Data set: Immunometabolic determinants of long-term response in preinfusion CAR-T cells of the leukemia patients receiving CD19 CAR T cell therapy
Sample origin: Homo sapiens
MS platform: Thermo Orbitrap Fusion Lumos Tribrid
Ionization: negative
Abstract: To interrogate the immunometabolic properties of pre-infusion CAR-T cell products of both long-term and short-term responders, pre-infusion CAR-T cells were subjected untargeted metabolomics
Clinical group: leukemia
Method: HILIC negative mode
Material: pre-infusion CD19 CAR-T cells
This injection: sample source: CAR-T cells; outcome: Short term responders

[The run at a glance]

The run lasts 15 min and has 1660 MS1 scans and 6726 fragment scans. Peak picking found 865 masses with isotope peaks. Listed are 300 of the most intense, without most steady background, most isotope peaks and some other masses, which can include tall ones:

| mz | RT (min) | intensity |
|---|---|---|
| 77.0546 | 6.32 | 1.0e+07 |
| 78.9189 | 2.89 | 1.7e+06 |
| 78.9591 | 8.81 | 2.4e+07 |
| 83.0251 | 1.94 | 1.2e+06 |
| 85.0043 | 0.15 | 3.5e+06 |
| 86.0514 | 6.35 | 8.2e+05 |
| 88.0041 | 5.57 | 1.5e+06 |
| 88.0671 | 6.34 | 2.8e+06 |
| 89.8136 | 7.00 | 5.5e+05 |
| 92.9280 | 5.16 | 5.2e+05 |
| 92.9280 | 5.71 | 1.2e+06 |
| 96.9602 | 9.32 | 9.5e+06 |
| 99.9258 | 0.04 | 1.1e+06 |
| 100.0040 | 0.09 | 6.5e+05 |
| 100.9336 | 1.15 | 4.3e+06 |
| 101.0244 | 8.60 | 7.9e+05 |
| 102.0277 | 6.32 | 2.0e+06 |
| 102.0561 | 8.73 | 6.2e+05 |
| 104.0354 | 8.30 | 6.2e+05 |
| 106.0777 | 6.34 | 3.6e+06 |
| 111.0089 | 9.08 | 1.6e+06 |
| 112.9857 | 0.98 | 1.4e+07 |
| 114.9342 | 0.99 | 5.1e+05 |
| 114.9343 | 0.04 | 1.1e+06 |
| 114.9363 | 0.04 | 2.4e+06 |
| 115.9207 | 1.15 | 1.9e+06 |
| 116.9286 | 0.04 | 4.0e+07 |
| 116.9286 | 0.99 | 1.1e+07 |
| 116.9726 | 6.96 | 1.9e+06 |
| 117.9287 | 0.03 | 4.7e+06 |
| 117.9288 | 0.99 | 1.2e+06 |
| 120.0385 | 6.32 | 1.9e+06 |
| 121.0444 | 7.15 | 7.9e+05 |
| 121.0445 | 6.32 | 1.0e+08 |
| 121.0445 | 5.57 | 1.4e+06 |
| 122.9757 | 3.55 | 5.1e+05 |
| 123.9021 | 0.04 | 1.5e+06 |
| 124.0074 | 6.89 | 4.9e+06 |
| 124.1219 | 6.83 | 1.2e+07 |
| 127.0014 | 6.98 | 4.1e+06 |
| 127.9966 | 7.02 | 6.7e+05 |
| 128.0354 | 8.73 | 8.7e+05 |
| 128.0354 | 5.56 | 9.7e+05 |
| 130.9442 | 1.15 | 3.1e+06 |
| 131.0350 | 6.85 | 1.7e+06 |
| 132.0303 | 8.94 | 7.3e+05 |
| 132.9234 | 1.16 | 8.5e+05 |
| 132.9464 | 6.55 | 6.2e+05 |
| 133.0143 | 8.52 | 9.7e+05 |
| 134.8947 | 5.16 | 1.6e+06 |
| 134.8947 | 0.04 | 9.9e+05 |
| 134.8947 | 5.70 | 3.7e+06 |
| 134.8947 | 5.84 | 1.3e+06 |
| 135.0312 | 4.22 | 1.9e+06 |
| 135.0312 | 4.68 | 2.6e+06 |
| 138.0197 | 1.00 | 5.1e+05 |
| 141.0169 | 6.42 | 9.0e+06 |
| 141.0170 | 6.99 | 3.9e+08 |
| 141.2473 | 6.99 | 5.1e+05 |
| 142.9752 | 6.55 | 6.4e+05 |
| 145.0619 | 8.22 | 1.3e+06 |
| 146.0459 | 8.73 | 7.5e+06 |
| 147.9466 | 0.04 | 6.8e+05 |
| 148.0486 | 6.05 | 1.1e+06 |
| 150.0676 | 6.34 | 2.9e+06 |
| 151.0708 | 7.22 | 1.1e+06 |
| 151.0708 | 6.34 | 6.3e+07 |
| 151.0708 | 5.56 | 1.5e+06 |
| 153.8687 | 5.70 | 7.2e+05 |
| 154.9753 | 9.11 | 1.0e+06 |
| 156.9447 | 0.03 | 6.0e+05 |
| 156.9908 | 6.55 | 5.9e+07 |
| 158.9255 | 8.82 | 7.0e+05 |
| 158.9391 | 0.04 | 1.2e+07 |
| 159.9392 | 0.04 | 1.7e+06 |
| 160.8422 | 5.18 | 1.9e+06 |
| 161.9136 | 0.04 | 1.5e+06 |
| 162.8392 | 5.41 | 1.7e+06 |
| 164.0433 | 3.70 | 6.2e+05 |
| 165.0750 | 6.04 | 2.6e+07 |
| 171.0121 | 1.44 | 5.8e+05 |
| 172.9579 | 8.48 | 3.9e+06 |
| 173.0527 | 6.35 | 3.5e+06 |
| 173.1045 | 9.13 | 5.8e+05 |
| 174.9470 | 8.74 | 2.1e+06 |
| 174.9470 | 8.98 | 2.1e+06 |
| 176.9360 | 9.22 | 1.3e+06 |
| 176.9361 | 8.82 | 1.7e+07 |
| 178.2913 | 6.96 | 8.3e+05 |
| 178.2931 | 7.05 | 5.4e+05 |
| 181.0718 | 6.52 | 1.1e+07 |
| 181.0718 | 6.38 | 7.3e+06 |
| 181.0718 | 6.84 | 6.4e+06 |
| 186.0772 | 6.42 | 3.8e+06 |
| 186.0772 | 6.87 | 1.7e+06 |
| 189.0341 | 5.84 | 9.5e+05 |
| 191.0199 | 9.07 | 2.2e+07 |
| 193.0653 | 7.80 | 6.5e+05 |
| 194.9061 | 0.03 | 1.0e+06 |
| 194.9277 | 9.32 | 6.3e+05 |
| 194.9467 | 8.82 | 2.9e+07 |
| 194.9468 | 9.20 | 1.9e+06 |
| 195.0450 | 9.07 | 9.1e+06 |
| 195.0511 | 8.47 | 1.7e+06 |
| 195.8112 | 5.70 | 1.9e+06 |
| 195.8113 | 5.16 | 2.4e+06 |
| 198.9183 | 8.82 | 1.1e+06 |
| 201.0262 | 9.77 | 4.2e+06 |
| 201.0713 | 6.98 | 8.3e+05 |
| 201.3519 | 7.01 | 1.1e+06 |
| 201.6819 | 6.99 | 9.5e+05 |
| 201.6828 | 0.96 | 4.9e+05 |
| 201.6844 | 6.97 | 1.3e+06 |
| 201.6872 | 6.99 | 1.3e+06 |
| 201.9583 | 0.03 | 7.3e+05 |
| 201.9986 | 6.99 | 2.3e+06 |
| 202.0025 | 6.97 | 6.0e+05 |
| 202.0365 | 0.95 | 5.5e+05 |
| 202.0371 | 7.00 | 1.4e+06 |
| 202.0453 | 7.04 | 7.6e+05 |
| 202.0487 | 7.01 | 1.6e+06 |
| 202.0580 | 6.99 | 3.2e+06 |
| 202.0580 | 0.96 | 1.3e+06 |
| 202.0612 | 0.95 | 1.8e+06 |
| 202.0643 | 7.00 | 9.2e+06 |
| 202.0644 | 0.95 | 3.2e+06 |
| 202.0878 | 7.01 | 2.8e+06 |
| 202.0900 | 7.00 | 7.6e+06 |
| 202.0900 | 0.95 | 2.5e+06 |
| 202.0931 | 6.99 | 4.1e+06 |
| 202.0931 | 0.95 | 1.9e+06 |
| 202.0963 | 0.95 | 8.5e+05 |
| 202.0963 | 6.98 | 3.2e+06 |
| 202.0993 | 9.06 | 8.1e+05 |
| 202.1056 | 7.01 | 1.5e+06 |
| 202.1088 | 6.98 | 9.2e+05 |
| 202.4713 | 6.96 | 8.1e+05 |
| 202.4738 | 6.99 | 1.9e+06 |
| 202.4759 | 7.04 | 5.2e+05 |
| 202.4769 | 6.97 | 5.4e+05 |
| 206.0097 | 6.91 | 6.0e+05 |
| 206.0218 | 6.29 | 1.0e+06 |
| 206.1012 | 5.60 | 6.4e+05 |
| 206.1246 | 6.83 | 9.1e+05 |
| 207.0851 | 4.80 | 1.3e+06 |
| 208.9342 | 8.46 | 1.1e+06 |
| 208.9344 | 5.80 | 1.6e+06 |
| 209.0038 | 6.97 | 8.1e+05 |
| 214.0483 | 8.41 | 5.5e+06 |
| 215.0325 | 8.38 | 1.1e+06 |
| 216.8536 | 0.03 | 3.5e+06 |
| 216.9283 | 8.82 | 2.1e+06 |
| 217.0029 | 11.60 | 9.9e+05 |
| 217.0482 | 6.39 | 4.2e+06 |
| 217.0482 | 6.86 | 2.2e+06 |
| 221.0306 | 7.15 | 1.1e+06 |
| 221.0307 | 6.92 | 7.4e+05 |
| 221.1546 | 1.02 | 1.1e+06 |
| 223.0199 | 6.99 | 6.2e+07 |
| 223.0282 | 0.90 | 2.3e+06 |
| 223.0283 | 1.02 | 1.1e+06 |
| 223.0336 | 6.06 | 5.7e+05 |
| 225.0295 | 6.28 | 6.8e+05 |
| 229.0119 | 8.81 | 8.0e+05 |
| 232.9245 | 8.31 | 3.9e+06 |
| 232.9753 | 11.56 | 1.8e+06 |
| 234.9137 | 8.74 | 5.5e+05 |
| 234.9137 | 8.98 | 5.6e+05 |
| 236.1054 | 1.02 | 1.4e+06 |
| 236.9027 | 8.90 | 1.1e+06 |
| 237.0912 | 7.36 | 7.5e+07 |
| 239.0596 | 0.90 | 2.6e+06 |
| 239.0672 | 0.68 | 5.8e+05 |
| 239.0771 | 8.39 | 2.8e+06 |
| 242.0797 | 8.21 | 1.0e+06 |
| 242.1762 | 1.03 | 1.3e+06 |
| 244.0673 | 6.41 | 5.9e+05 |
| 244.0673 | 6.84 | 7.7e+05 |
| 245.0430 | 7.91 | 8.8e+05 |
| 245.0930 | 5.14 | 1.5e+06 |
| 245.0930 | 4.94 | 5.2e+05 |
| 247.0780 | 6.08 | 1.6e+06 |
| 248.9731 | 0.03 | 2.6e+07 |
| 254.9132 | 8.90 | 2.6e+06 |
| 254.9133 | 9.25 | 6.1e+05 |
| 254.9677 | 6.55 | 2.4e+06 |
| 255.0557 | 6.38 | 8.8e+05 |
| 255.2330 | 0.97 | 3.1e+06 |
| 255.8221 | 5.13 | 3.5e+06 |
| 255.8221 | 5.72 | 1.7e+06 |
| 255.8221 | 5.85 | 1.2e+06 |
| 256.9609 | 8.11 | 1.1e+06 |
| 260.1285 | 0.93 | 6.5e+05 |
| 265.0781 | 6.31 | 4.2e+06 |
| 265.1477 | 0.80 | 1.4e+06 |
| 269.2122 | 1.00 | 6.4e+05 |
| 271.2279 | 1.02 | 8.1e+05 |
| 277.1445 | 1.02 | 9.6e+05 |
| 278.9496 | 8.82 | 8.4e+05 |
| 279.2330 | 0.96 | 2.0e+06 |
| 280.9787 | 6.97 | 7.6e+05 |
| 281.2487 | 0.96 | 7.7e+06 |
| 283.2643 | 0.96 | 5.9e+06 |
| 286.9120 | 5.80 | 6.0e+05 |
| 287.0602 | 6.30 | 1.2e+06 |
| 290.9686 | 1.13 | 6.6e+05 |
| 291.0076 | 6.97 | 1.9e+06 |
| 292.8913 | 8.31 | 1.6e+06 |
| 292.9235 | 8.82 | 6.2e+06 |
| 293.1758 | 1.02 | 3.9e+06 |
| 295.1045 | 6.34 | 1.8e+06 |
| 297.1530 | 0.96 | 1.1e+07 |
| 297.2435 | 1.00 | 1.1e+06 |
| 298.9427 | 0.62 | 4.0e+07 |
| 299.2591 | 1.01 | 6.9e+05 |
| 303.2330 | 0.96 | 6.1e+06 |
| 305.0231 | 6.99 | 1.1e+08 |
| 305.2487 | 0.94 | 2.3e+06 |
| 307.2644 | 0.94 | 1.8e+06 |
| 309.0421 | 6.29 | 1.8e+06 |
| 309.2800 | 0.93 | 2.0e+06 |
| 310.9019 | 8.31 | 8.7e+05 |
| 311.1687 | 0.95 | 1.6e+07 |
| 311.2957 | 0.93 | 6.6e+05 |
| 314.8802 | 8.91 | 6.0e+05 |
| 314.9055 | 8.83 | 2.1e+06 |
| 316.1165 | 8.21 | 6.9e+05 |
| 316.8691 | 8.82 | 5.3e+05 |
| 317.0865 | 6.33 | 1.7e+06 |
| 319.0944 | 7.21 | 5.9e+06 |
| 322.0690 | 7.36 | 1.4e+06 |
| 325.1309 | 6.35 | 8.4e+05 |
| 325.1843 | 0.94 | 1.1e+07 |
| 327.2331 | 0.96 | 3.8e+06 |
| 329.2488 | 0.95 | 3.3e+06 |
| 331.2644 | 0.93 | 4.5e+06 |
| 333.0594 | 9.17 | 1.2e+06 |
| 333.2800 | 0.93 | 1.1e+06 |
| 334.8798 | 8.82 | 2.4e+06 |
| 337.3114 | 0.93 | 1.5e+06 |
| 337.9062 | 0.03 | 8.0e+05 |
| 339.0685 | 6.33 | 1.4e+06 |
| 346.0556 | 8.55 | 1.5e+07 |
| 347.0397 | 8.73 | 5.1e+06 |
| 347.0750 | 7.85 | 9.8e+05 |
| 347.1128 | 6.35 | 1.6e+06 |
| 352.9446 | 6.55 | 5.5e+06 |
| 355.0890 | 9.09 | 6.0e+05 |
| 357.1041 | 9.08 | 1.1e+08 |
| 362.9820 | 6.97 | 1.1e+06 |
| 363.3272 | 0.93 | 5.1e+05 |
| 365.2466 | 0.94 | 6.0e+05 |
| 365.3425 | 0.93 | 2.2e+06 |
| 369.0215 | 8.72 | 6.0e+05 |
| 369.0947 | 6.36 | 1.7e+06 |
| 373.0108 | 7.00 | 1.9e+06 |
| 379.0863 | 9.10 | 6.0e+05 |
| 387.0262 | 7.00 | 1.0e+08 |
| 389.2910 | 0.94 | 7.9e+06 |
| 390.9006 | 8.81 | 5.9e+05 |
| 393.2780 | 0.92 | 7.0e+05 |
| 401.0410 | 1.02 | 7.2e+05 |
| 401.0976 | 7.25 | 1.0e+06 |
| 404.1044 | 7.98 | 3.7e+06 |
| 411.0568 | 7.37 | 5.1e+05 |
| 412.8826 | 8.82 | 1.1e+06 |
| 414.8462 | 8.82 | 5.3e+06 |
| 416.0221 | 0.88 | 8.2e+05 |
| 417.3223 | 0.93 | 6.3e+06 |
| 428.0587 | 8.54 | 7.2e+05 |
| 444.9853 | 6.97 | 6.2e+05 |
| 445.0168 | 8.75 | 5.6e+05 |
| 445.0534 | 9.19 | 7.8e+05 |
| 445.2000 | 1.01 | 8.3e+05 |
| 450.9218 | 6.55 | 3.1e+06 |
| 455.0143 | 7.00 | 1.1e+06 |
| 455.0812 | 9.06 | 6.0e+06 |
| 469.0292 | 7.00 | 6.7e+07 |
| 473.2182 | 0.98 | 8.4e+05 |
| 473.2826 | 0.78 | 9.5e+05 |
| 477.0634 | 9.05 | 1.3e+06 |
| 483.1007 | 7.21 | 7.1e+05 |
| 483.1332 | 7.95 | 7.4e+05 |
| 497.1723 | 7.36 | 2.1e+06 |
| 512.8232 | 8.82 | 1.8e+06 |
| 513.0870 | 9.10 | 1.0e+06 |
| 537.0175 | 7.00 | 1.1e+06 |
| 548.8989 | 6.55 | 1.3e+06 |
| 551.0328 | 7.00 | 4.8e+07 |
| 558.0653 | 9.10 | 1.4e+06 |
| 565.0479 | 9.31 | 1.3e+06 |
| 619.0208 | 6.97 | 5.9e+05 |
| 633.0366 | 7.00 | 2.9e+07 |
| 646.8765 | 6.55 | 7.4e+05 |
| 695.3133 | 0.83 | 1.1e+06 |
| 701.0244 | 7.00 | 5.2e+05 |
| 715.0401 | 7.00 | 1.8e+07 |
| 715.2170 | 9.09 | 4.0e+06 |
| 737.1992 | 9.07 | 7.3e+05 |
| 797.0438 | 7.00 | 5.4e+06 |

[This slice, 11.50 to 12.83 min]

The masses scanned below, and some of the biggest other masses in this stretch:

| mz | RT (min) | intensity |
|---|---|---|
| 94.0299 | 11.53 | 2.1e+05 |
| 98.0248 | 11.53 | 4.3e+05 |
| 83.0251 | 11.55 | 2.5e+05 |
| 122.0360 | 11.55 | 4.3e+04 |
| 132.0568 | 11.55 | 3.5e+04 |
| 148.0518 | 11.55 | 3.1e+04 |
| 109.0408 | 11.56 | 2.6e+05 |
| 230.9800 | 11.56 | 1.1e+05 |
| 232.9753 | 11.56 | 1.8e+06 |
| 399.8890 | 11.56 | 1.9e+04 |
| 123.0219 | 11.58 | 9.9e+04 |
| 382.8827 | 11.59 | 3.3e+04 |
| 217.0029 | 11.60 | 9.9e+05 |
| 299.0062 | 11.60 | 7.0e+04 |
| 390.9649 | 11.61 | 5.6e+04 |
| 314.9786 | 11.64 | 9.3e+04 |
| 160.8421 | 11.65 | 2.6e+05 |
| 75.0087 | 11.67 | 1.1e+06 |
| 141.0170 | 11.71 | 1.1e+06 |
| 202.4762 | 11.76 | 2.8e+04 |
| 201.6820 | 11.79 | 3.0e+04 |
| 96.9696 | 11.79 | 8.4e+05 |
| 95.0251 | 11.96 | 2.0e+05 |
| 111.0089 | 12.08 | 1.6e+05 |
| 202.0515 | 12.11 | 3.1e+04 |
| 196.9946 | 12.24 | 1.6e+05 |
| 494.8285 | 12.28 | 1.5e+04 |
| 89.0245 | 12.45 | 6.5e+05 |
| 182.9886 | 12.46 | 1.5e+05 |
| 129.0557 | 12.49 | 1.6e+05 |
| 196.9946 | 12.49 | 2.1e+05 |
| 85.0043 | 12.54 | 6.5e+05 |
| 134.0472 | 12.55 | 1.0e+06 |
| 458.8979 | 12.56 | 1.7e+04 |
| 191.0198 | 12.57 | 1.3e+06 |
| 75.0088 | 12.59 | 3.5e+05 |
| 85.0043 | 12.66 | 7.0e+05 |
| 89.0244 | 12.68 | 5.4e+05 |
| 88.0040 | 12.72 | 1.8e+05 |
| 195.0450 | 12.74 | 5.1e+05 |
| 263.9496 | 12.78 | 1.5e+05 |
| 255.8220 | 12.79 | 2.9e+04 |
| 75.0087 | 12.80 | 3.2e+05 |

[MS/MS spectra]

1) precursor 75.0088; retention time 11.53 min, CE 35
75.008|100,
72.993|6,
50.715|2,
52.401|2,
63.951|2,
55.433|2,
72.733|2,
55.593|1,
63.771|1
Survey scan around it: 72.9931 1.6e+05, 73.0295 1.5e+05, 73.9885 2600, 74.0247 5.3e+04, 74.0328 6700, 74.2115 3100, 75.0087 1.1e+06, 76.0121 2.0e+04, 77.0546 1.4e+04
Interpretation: Ion formula C2H3O3-; adduct and structure open. A better scan would help confirm this.

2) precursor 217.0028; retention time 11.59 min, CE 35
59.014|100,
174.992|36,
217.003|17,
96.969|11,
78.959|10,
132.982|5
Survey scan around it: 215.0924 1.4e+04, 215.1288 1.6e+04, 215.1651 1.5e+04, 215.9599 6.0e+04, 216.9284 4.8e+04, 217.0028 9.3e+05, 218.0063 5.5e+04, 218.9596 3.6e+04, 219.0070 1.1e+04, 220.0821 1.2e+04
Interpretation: Precursor loses C2H2O to 174.992. Fragments with one fitting formula: 59.014 C2H3O2-. No formula scored well. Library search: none.

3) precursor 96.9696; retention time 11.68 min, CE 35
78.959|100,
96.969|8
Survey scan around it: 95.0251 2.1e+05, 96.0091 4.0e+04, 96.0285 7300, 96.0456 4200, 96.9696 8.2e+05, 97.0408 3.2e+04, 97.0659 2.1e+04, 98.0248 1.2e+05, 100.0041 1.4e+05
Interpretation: Ion formula probably CH2ClO3-. Another ion of the same compound would help confirm this.
Peak formulas, by exact mass:
- 78.959 = CClO2- (H2O lost)
- 96.969 = CH2ClO3- (precursor)

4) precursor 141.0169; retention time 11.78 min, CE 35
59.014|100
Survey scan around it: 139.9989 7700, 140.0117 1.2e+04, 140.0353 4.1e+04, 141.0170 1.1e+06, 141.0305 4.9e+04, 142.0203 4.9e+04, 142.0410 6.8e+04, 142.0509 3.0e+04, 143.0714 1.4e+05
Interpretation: Ion formula C4H6NaO4-; adduct and structure open. Another ion of the same compound would help confirm this.
Peak formulas, by exact mass:
- 59.014 = C2H3O2- (C2H3NaO2 lost)

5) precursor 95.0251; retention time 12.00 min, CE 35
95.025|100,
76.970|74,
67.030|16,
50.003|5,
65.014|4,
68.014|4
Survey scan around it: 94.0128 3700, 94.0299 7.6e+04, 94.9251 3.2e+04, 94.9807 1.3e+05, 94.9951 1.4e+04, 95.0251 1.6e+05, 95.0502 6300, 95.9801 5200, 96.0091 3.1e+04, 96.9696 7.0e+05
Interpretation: C4H3N2O-; most likely C4H4N2O as [M-H]-. No structure assigned. The spectrum may be mixed.

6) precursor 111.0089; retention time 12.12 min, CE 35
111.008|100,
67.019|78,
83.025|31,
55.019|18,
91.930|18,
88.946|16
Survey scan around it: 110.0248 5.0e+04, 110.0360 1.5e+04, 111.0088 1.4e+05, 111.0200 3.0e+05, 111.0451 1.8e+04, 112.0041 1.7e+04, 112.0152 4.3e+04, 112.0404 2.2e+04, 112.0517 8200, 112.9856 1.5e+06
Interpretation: Precursor loses CO2 to 67.019. Fragments with one fitting formula: 67.019 C4H3O-, 55.019 C3H3O-. No formula scored well. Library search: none. The spectrum may be mixed.

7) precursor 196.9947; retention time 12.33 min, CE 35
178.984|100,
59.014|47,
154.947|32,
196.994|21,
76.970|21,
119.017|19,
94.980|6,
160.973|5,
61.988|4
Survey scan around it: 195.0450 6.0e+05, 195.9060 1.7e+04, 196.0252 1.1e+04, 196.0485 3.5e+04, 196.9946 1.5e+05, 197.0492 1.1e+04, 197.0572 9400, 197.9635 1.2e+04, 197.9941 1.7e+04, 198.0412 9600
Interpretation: Ion C5H9O4S2-; neutral C5H10O4S2, RDBE 1; structure open.
Peak formulas, by exact mass:
- 59.014 = C2H3O2-
- 76.970 = CHO2S-
- 94.980 = CH3O3S-
- 119.017 = C4H7O2S- (CH2O2S lost)
- 154.947 = C2H3O4S2- (C3H6 lost)
- 160.973 = C5H5O2S2- (2 H2O lost)
- 178.984 = C5H7O3S2- (H2O lost)
- 196.994 = C5H9O4S2- (precursor)

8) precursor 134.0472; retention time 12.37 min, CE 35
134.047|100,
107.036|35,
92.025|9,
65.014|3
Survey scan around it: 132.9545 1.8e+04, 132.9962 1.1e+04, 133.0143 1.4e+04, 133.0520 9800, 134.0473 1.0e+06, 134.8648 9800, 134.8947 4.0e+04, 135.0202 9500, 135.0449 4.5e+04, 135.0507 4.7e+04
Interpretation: [M-H]- of C5H5N5: Adenine, Nc1nc[nH]c2ncnc1-2.
Peak formulas, by exact mass:
- 65.014 = C3HN2- (C2H3N3 lost)
- 92.025 = C4H2N3- (CH2N2 lost)
- 107.036 = C4H3N4- (HCN lost)
- 134.047 = C5H4N5- (precursor)
Ranked candidates for C5H5N5 [M-H]-:
- 0.95 Adenine, Nc1nc[nH]c2ncnc1-2
- 0.05 other

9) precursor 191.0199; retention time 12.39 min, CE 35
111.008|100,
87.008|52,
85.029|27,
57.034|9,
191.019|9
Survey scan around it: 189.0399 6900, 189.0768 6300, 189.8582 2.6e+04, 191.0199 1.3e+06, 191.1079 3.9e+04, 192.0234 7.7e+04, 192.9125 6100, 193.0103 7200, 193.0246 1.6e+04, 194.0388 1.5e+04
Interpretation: [M-H]- of Citric acid (C6H8O7); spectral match. O=C(O)CC(O)(CC(=O)O)C(=O)O.
Peak formulas, by exact mass:
- 57.034 = C3H5O-
- 85.029 = C4H5O2-
- 87.008 = C3H3O3-
- 111.008 = C5H3O3- (CH4O4 lost)
- 191.019 = C6H7O7- (precursor)

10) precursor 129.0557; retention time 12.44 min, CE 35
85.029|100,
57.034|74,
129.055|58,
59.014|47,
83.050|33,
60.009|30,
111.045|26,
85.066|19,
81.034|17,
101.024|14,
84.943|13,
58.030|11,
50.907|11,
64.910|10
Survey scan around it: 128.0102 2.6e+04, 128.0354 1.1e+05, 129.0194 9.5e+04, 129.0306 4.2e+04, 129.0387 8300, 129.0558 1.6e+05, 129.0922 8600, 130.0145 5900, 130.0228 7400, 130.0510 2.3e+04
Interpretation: Ion formula C6H9O3-; adduct and structure open.
Peak formulas, by exact mass:
- 57.034 = C3H5O- (C3H4O2 lost)
- 59.014 = C2H3O2- (C4H6O lost)
- 81.034 = C5H5O- (CH4O2 lost)
- 83.050 = C5H7O- (CH2O2 lost)
- 85.029 = C4H5O2- (C2H4O lost)
- 85.066 = C5H9O- (CO2 lost)
- 101.024 = C4H5O3- (C2H4 lost)
- 111.045 = C6H7O2- (H2O lost)
- 129.055 = C6H9O3- (precursor)

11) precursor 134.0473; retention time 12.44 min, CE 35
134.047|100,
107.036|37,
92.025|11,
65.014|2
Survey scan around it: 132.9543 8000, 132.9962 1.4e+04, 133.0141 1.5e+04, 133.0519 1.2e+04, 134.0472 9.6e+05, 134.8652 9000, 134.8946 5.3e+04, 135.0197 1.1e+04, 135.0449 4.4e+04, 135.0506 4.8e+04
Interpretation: [M-H]- of C5H5N5: Adenine, Nc1nc[nH]c2ncnc1-2.
Peak formulas, by exact mass:
- 65.014 = C3HN2- (C2H3N3 lost)
- 92.025 = C4H2N3- (CH2N2 lost)
- 107.036 = C4H3N4- (HCN lost)
- 134.047 = C5H4N5- (precursor)
Ranked candidates for C5H5N5 [M-H]-:
- 0.95 Adenine, Nc1nc[nH]c2ncnc1-2
- 0.05 other

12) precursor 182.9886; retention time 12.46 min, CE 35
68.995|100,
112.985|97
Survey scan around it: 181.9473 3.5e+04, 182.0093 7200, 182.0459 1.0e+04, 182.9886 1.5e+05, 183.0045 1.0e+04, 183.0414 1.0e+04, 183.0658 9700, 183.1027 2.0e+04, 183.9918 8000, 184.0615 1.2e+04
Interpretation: Ion formula C3HF6O2-; adduct and structure open.
Peak formulas, by exact mass:
- 68.995 = CF3-
- 112.985 = C2F3O2- (CHF3 lost)

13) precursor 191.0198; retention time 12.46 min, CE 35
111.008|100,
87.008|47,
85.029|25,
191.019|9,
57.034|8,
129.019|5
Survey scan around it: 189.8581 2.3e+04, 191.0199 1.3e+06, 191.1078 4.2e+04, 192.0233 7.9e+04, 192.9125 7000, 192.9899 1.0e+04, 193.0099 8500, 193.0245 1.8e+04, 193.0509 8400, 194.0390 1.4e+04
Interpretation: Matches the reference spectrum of Citric acid. Formula C6H8O7, ion [M-H]-, structure O=C(O)CC(O)(CC(=O)O)C(=O)O. Isomers are not excluded.
Peak formulas, by exact mass:
- 57.034 = C3H5O-
- 85.029 = C4H5O2-
- 87.008 = C3H3O3-
- 111.008 = C5H3O3- (CH4O4 lost)
- 129.019 = C5H5O4- (CH2O3 lost)
- 191.019 = C6H7O7- (precursor)

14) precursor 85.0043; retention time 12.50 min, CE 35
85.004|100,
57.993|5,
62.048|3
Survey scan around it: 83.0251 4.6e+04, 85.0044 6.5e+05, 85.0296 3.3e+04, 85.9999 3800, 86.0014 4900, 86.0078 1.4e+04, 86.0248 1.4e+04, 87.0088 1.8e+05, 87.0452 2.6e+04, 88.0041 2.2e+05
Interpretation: C2HN2O2-; most likely C2H2N2O2 as [M-H]-. No structure assigned.
Peak formulas, by exact mass:
- 57.993 = CNO2- (HCN lost)
- 85.004 = C2HN2O2- (precursor)

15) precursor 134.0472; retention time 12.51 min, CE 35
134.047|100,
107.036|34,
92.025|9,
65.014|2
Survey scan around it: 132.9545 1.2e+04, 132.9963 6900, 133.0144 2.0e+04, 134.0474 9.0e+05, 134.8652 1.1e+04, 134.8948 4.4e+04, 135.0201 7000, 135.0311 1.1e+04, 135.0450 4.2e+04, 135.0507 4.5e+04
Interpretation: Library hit: Adenine; C5H5N5; [M-H]-; Nc1ncnc2[nH]cnc12.
Peak formulas, by exact mass:
- 65.014 = C3HN2- (C2H3N3 lost)
- 92.025 = C4H2N3- (CH2N2 lost)
- 107.036 = C4H3N4- (HCN lost)
- 134.047 = C5H4N5- (precursor)

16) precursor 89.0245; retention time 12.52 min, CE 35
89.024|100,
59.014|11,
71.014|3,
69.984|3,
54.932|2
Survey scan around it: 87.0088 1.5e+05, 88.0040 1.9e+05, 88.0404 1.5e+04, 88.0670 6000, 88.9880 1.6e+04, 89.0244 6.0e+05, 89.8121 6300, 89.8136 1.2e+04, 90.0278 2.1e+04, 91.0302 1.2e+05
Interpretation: C3H5O3-; most likely C3H6O3 as [M-H]-. No structure assigned.
Peak formulas, by exact mass:
- 59.014 = C2H3O2- (CH2O lost)
- 71.014 = C3H3O2- (H2O lost)
- 89.024 = C3H5O3- (precursor)
Ranked candidates for C3H6O3 [M-H]-:
- 0.36 Dihydroxyacetone, O=C(CO)CO
- 0.09 3-hydroxypropionic acid, O=C(O)CCO
- 0.04 Methoxyacetic acid, COCC(=O)O
- 0.04 cyclopropane-1,1,2-triol, OC1CC1(O)O
- 0.47 other

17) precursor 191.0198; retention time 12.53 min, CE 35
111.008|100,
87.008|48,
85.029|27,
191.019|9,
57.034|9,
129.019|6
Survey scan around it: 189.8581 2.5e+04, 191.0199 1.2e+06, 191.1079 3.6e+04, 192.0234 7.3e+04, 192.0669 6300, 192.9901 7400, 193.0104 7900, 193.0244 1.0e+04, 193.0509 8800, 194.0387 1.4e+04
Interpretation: [M-H]- of Citric acid (C6H8O7); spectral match. O=C(O)CC(O)(CC(=O)O)C(=O)O.
Peak formulas, by exact mass:
- 57.034 = C3H5O-
- 85.029 = C4H5O2-
- 87.008 = C3H3O3-
- 111.008 = C5H3O3- (CH4O4 lost)
- 129.019 = C5H5O4- (CH2O3 lost)
- 191.019 = C6H7O7- (precursor)

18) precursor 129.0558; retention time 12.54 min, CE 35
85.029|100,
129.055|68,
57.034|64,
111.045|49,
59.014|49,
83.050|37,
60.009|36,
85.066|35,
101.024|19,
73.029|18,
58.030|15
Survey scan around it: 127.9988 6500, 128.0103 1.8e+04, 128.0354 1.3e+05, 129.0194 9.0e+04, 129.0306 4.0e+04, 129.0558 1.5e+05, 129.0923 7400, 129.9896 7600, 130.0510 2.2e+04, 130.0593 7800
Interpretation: Ion formula C6H9O3-; adduct and structure open.
Peak formulas, by exact mass:
- 57.034 = C3H5O- (C3H4O2 lost)
- 59.014 = C2H3O2- (C4H6O lost)
- 73.029 = C3H5O2- (C3H4O lost)
- 83.050 = C5H7O- (CH2O2 lost)
- 85.029 = C4H5O2- (C2H4O lost)
- 85.066 = C5H9O- (CO2 lost)
- 101.024 = C4H5O3- (C2H4 lost)
- 111.045 = C6H7O2- (H2O lost)
- 129.055 = C6H9O3- (precursor)

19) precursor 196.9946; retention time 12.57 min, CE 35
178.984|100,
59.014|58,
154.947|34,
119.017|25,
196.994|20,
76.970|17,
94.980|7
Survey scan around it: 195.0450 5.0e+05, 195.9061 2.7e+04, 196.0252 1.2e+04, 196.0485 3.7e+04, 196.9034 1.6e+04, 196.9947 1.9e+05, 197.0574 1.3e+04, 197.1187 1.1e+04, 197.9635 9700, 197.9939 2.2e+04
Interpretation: Precursor loses H2O to 178.984, C3H6 to 154.947. Candidate ion formulas, none certain: C5H9O4S2-, score 0.81. If right, neutral C5H10O4S2, [M-H]-. Under C5H9O4S2-: fragment formulas: 178.984 C5H7O3S2-, 154.947 C2H3O4S2-, 119.017 C4H7O2S-, 94.980 CH3O3S-, 76.970 CHO2S-, 59.014 C2H3O2-. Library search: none.

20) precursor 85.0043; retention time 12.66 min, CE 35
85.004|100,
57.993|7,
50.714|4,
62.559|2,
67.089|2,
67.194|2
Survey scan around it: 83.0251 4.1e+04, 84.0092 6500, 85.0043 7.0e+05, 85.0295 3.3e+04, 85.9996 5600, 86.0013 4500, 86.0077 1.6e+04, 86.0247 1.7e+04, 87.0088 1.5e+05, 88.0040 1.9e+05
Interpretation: Ion formula C2HN2O2-; adduct and structure open. A better scan would help confirm this.

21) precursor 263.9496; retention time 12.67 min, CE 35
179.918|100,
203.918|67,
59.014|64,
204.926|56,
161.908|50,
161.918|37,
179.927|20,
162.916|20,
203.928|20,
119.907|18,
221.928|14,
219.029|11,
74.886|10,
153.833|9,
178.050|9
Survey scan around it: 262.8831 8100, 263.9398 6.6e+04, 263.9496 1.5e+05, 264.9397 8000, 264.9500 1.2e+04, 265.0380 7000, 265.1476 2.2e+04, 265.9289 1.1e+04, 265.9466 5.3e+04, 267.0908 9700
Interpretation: Reads as inorganic or metal-containing ion.

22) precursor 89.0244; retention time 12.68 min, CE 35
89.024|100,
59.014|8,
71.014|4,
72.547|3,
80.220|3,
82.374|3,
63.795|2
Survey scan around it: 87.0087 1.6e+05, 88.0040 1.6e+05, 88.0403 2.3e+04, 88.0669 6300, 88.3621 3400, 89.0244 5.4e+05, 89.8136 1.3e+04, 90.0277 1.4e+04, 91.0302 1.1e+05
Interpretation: [M-H]- of C3H6O3; a weak lead is Glyceraldehyde, O=CC(O)CO or something close to it.
Peak formulas, by exact mass:
- 59.014 = C2H3O2- (CH2O lost)
- 71.014 = C3H3O2- (H2O lost)
- 89.024 = C3H5O3- (precursor)

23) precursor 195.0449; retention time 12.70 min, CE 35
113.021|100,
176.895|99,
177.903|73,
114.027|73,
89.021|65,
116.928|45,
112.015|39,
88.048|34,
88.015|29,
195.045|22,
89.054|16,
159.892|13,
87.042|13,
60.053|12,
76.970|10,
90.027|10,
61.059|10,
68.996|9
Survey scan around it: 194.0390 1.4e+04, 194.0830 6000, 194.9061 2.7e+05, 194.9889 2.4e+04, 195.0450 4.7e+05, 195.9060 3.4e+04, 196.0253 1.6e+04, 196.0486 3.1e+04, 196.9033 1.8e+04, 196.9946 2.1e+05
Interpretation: Ion formula probably C5H11N2O4S-. This spectrum alone may not be enough to confirm it. Much of the strong signal is not assigned to this ion.

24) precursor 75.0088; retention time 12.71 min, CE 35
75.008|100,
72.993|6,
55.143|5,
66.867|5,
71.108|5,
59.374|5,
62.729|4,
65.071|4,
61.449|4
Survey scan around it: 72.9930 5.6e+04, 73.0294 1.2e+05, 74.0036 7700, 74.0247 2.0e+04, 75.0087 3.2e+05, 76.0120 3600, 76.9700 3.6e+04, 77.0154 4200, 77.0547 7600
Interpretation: Ion formula C2H3O3-; adduct and structure open. A better scan would help confirm this.

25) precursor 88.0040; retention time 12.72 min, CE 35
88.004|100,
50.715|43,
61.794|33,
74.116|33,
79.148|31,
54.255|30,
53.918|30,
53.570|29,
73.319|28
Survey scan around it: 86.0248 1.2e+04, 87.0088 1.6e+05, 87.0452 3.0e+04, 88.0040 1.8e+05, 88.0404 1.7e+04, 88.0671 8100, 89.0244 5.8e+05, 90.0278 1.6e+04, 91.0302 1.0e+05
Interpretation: Ion formula C2H2NO3-; adduct and structure open. A better scan would help confirm this. Much of the strong signal is not assigned to this ion.

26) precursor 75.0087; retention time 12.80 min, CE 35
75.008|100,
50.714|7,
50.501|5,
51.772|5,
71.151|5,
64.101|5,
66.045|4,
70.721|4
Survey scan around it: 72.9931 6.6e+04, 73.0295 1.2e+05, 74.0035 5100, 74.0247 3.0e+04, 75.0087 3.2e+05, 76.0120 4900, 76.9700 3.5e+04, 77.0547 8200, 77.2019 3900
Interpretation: Ion formula C2H3O3-; adduct and structure open. A better scan would help confirm this.

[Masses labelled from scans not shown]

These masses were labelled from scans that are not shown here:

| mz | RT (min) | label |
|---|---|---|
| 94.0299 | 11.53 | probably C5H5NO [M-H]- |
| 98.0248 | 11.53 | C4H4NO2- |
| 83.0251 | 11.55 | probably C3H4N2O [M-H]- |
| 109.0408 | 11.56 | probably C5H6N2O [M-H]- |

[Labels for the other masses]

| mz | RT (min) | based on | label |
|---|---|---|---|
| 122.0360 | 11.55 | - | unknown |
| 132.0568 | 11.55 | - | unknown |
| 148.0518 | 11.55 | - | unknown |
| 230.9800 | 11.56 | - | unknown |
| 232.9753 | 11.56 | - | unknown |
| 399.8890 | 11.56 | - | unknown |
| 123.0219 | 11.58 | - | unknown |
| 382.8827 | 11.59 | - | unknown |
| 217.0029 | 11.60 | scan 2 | unknown |
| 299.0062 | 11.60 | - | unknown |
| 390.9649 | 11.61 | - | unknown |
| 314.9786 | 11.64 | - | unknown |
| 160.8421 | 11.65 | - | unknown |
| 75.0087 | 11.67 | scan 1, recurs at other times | probably C2H3O3- (perhaps background, or a peak's tail) |
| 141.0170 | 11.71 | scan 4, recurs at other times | probably C4H6NaO4- (perhaps background, or a peak's tail) |
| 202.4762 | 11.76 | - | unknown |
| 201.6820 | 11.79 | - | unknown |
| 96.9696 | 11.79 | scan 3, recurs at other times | tentatively CH2ClO3- (perhaps background, or a peak's tail) |
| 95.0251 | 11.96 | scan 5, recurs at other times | probably C4H4N2O [M-H]- (the spectrum may be mixed) (perhaps background, or a peak's tail) |
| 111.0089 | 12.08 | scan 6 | unknown |
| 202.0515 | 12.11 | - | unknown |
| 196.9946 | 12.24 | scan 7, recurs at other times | C5H9O4S2- (perhaps background, or a peak's tail) |
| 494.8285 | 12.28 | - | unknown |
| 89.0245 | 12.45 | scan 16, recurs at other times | probably C3H6O3 [M-H]- (perhaps background, or a peak's tail) |
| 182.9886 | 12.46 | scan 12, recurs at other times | C3HF6O2- (perhaps background, or a peak's tail) |
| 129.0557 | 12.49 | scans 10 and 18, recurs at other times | C6H9O3- (perhaps background, or a peak's tail) |
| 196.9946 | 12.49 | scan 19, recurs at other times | unknown (perhaps background, or a peak's tail) |
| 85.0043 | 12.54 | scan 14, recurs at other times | probably C2H2N2O2 [M-H]- (perhaps background, or a peak's tail) |
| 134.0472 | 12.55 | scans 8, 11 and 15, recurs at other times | Adenine, C5H5N5 [M-H]- (perhaps background, or a peak's tail) |
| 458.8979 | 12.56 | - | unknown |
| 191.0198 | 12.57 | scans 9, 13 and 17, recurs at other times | putatively Citric acid, C6H8O7 [M-H]- (perhaps background, or a peak's tail) |
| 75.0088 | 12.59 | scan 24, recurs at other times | probably C2H3O3- (perhaps background, or a peak's tail) |
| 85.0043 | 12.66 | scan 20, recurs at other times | probably C2HN2O2- (perhaps background, or a peak's tail) |
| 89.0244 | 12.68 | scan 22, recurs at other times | tentatively Glyceraldehyde or an isomer, C3H6O3 [M-H]- (perhaps background, or a peak's tail) |
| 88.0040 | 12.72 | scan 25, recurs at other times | probably C2H2NO3- (the spectrum may be mixed) (perhaps background, or a peak's tail) |
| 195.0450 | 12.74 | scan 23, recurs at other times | tentatively C5H11N2O4S- (the spectrum may be mixed) (perhaps background, or a peak's tail) |
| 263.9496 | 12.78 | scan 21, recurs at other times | probably an inorganic or metal-containing ion (perhaps background, or a peak's tail) |
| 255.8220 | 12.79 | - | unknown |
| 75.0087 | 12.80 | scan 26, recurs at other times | probably C2H3O3- (perhaps background, or a peak's tail) |